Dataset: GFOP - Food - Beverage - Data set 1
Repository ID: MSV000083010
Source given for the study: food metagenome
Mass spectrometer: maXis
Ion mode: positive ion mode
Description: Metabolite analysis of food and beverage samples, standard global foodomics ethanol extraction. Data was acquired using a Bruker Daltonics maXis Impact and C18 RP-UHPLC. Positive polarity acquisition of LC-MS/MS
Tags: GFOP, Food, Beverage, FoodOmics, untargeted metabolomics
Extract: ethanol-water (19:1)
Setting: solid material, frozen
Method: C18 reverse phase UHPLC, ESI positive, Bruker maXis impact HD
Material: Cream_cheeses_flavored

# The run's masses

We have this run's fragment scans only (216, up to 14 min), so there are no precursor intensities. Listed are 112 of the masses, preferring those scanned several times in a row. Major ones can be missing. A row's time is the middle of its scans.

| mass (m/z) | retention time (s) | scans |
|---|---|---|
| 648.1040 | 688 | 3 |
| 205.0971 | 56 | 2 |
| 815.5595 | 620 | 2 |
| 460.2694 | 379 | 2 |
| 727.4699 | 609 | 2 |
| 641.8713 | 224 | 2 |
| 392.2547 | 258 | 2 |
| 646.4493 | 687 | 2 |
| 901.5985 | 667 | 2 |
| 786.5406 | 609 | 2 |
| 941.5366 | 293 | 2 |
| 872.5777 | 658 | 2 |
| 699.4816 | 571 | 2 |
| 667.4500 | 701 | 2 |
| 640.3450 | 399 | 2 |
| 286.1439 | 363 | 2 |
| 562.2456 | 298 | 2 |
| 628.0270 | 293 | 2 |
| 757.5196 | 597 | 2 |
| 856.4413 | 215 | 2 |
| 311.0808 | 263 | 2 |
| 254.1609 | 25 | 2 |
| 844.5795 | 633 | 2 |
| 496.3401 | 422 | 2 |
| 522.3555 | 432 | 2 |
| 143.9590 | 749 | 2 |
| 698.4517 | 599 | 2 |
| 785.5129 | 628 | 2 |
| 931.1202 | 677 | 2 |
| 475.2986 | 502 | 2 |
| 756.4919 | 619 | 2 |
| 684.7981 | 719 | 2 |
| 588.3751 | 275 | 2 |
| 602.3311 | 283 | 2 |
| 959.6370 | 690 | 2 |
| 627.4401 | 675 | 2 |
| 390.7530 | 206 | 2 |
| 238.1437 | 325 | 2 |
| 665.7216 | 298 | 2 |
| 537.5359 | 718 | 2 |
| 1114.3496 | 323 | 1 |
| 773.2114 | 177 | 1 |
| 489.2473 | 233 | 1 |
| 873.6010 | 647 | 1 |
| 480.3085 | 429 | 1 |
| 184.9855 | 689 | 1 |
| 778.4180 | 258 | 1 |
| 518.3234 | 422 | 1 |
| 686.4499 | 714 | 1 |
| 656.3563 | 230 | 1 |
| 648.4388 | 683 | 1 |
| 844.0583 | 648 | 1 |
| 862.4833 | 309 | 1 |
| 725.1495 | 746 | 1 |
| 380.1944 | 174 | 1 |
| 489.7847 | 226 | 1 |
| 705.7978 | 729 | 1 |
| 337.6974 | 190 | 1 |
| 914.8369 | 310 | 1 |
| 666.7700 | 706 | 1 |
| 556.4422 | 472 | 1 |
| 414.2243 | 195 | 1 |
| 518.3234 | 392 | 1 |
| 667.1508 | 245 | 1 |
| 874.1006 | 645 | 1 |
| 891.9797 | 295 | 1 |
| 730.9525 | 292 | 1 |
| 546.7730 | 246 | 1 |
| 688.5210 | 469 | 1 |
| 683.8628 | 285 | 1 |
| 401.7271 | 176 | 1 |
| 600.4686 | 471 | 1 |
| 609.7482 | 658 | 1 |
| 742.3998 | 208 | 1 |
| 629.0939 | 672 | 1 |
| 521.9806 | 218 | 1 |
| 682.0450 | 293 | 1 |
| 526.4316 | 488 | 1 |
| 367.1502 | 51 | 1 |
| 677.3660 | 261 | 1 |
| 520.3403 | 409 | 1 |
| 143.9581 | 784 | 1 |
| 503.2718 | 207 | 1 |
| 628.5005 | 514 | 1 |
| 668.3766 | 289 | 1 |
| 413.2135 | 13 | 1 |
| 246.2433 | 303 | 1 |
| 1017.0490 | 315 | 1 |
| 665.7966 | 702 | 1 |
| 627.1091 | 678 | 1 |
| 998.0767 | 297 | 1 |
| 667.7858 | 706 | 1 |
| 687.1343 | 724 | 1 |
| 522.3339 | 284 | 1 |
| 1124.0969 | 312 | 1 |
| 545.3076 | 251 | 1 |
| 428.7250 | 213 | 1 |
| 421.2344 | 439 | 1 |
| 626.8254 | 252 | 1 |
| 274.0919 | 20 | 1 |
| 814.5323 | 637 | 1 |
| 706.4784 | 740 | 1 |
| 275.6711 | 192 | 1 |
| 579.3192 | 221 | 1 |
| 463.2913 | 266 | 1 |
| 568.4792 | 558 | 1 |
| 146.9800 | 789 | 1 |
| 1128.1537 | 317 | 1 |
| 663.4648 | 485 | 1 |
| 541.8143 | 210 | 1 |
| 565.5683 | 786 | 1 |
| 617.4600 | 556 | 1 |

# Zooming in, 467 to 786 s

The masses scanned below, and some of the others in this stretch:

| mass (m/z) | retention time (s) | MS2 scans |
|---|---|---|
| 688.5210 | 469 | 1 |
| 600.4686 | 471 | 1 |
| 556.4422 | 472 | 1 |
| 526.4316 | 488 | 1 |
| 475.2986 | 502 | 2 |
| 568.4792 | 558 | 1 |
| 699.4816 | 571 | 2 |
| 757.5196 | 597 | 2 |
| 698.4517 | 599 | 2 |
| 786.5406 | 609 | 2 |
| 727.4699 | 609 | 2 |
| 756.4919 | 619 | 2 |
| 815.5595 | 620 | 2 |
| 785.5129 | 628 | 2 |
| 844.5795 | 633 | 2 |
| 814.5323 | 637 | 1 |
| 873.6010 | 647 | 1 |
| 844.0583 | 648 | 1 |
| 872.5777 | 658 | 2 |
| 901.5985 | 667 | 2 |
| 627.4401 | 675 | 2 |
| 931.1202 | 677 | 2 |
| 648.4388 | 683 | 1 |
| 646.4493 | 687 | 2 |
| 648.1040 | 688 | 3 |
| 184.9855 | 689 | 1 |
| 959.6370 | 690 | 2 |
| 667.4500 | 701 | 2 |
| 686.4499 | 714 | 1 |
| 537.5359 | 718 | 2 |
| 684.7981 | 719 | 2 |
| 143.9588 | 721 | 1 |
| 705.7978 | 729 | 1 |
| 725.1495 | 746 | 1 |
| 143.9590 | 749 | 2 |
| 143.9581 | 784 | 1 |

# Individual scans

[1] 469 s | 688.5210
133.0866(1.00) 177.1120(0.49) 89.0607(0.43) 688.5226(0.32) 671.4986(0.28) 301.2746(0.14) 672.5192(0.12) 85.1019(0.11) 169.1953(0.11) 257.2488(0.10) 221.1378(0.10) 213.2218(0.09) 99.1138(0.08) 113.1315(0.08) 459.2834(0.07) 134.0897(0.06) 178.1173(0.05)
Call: Ion C34H74NO12+, likely [M+NH4]+ of C34H70O12; structure open. Estimated probability 0.86. Likely class: Organooxygen compounds.
Structure candidates for C34H70O12 [M+NH4]+, most likely first: CCCCCCCCCCCCOCCOCCOCCOCCOCCOCCOCCOCCOCCOCCOCCO 0.48; other 0.52
Peak formulas, by exact mass: 688.5226: C34H74NO12+ precursor; 301.2746: C18H37O3+; 221.1378: C10H21O5+; 213.2218: C14H29O+; 177.1120: C8H17O4+; 169.1953: C12H25+; 133.0866: C6H13O3+; 113.1315: C8H17+; 85.1019: C6H13+

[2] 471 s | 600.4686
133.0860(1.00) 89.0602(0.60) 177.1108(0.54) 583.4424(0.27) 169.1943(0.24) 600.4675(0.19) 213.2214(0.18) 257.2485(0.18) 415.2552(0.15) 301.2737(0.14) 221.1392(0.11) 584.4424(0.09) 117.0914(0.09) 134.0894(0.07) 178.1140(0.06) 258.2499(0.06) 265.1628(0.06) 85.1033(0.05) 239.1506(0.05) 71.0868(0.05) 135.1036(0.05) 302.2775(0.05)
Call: [M+NH4]+ of C30H62O10; a weak lead is Polidocanol, CCCCCCCCCCCCOCCOCCOCCOCCOCCOCCOCCOCCOCCO or something close to it. Estimated probability 0.58. Likely class: Organooxygen compounds.
Peak formulas, by exact mass: 600.4675: C30H66NO10+ precursor; 583.4424: C30H63O10+ loss of NH3; 415.2552: C18H39O10+ loss of C12H27N; 301.2737: C18H37O3+; 257.2485: C16H33O2+; 221.1392: C10H21O5+; 213.2214: C14H29O+; 169.1943: C12H25+; 133.0860: C6H13O3+; 117.0914: C6H13O2+; 89.0602: C4H9O2+

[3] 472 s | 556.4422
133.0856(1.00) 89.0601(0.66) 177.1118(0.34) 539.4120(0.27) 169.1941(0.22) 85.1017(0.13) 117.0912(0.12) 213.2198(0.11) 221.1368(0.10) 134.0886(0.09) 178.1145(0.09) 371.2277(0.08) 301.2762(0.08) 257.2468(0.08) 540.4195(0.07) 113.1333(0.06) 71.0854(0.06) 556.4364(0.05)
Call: [M+NH4]+ of C28H58O9; a weak lead is Octaethylene glycol monododecyl ether, CCCCCCCCCCCCOCCOCCOCCOCCOCCOCCOCCOCCO or something close to it. Estimated probability 0.56. Likely class: Organooxygen compounds.
Peak formulas, by exact mass: 556.4364: C28H62NO9+ precursor; 371.2277: C16H35O9+ loss of C12H27N; 257.2468: C16H33O2+; 177.1118: C8H17O4+; 169.1941: C12H25+; 133.0856: C6H13O3+; 117.0912: C6H13O2+; 113.1333: C8H17+; 89.0601: C4H9O2+; 85.1017: C6H13+; 71.0854: C5H11+

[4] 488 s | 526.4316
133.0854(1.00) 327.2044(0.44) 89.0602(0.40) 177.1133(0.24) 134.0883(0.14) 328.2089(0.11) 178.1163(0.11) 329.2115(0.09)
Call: Ion C27H60NO8+, likely [M+NH4]+ of C27H56O8; structure open. Estimated probability 0.73. Likely class: Organooxygen compounds. A better scan would help confirm this.
Structure candidates for C27H56O8 [M+NH4]+, most likely first: CCCCCCCCCCCCCOCCOCCOCCOCCOCCOCCOCCO 0.13; CC(C)CCCCCCCCCCOCCOCCOCCOCCOCCOCCOCCO 0.11; other 0.76

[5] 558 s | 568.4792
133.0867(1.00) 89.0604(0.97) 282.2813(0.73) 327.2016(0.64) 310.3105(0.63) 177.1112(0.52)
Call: Ion formula probably C30H66NO8+. Estimated probability 0.88.
Peak formulas, by exact mass: 327.2016: C14H31O8+; 310.3105: C20H40NO+

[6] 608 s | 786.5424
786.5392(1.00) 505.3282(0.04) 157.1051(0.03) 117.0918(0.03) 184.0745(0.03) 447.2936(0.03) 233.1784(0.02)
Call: Likely the lipid PC O-36:6 (C44H78NO7P, [M+Na]+). Another ion of the same compound would help confirm this. Estimated probability 0.74.
Peak formulas, by exact mass: 786.5392: C44H78NNaO7P+ precursor; 233.1784: C15H23NO+•; 117.0918: C6H13O2+

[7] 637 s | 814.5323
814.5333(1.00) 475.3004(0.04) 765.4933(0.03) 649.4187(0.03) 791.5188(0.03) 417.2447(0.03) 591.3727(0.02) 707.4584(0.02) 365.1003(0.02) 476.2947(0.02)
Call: Ion formula probably C45H78NNaO8P+. Another ion of the same compound would help confirm this.

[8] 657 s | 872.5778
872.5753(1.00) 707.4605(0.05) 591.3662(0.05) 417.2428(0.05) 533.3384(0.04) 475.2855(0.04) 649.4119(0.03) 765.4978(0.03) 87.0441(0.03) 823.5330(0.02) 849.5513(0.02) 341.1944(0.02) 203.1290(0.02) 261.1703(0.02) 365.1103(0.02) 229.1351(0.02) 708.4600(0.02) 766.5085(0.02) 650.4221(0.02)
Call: Ion formula probably C50H83NO9P+. A better scan would help confirm this. Estimated probability 0.71.
Peak formulas, by exact mass: 872.5753: C50H83NO9P+ precursor; 708.4600: C39H67NO8P+ loss of C11H16O; 533.3384: C31H50O5P+; 475.2855: C31H39O4+; 417.2428: C28H33O3+; 341.1944: C18H29O6+; 261.1703: C13H25O5+; 87.0441: C4H7O2+

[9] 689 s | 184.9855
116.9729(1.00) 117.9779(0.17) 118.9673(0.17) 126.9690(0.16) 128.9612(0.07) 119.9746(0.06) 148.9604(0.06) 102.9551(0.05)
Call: Likely inorganic or metal-containing ion. Estimated probability 0.80.

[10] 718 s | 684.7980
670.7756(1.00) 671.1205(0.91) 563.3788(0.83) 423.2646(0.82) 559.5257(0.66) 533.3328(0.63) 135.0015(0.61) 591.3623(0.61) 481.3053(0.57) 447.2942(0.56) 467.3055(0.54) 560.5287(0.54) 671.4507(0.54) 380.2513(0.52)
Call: Likely inorganic or metal-containing ion. A better scan would help confirm this. Estimated probability 0.78.

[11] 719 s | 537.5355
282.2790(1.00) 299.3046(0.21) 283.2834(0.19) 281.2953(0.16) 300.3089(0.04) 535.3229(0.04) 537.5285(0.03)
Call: [M+H]+ of C34H68N2O2; a weak lead is N-[2-(hexadecanoylamino)ethyl]hexadecanamide, CCCCCCCCCCCCCCCC(=O)NCCNC(=O)CCCCCCCCCCCCCCC or something close to it. Estimated probability 0.68. Likely class: Fatty Acyls.
Peak formulas, by exact mass: 299.3046: C18H39N2O+; 282.2790: C18H36NO+; 281.2953: C18H37N2+

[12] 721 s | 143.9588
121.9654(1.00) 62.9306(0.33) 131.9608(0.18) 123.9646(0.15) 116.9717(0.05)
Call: Likely inorganic or metal-containing ion. Estimated probability 0.80.

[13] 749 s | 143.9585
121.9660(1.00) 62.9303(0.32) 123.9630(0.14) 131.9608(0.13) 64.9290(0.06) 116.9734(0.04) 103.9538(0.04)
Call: Likely inorganic or metal-containing ion. Estimated probability 0.80.

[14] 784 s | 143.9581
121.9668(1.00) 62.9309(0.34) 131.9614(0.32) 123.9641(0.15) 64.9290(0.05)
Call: Likely inorganic or metal-containing ion. Estimated probability 0.80.

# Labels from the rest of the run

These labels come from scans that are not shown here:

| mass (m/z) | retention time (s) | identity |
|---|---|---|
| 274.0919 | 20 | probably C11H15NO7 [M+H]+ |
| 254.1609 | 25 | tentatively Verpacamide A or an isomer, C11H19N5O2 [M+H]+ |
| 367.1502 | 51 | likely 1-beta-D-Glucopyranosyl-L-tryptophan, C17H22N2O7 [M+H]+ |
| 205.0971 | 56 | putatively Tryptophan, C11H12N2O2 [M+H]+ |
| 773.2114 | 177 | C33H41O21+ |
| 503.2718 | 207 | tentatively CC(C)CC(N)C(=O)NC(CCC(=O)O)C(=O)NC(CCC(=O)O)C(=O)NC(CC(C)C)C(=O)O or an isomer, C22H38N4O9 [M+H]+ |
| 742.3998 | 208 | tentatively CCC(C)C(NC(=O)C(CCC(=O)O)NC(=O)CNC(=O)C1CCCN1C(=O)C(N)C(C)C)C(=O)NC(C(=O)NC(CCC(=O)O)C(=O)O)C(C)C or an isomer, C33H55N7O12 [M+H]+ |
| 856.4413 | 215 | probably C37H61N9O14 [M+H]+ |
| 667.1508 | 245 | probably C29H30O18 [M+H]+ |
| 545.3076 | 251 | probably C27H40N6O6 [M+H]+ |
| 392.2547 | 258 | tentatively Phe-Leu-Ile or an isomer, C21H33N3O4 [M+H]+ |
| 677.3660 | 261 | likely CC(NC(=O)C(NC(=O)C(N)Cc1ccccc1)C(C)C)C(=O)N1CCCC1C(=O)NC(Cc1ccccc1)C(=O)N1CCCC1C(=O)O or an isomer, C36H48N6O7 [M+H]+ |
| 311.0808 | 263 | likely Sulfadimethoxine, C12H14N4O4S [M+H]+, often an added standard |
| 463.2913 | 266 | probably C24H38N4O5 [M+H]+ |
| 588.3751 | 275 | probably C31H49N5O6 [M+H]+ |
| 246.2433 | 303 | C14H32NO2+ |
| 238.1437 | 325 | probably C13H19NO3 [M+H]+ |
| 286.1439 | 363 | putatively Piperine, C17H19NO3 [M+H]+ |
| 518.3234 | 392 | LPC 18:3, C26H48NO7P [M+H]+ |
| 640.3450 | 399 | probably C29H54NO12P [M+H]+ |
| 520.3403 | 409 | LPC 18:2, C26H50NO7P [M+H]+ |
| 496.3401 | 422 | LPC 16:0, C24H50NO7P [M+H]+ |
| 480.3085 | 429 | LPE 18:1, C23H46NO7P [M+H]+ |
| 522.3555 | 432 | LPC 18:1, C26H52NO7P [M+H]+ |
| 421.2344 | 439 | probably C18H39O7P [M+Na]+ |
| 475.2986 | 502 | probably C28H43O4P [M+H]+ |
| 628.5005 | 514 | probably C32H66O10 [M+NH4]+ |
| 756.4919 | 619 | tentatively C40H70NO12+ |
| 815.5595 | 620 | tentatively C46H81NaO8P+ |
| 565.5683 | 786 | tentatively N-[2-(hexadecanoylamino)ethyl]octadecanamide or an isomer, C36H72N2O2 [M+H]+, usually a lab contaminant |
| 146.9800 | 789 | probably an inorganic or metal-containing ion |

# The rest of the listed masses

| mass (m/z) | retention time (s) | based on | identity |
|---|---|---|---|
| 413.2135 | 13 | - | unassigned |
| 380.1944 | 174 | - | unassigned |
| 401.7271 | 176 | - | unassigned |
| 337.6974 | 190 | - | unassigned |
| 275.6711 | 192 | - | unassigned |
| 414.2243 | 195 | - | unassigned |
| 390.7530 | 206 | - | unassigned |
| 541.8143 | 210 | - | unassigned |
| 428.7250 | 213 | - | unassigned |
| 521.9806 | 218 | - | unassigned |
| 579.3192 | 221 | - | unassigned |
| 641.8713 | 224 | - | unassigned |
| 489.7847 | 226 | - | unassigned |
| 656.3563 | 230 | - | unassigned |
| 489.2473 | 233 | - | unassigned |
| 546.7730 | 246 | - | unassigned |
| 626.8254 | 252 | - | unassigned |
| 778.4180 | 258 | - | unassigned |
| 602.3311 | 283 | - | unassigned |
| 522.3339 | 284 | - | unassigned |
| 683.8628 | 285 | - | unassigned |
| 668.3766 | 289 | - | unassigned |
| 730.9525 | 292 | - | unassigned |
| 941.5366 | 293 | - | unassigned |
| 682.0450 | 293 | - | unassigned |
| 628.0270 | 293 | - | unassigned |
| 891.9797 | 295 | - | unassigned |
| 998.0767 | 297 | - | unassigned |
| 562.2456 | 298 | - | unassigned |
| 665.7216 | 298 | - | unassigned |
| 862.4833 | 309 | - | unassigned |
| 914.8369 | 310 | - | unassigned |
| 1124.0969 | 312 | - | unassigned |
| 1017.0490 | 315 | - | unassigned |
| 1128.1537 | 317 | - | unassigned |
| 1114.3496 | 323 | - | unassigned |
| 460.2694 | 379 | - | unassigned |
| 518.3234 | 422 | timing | probably [M+Na]+ of the molecule that gives 496.3401 (LPC 16:0) |
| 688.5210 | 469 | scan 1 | probably C34H70O12 [M+NH4]+ |
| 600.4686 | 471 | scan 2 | tentatively Polidocanol or an isomer, C30H62O10 [M+NH4]+, usually a lab contaminant |
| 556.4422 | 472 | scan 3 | tentatively Octaethylene glycol monododecyl ether or an isomer, C28H58O9 [M+NH4]+, usually a lab contaminant |
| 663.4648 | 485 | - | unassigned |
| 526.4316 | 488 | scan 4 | probably C27H56O8 [M+NH4]+ |
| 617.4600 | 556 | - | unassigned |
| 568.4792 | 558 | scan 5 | tentatively C30H66NO8+ |
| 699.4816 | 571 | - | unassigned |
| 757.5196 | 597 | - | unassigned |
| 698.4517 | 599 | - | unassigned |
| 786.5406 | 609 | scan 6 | likely PC O-36:6, C44H78NO7P [M+Na]+ |
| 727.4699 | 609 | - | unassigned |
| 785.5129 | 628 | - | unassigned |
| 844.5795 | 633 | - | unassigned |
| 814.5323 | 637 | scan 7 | tentatively C45H78NNaO8P+ |
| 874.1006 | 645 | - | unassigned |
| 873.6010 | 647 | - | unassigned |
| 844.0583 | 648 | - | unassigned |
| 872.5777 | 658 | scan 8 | tentatively C50H83NO9P+ |
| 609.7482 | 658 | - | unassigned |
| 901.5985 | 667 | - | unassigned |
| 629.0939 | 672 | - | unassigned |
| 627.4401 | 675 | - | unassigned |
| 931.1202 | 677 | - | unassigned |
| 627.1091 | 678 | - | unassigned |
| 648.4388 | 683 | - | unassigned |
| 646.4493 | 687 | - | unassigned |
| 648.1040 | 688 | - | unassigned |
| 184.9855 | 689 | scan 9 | probably an inorganic or metal-containing ion |
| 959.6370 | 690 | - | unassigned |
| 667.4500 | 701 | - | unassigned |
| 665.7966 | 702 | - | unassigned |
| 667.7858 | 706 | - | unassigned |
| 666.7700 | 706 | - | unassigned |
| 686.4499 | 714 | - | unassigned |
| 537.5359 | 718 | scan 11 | tentatively N-[2-(hexadecanoylamino)ethyl]hexadecanamide or an isomer, C34H68N2O2 [M+H]+, usually a lab contaminant |
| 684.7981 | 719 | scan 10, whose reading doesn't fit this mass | unassigned |
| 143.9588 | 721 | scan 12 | probably an inorganic or metal-containing ion |
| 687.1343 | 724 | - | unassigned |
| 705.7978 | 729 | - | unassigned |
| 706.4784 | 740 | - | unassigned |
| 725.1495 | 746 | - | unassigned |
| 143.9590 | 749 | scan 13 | probably an inorganic or metal-containing ion |
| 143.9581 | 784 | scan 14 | probably an inorganic or metal-containing ion |

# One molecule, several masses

- At 422 s, 2 masses probably come from one molecule, LPC 16:0 (C24H50NO7P): 496.3401 [M+H]+ and 518.3234 [M+Na]+.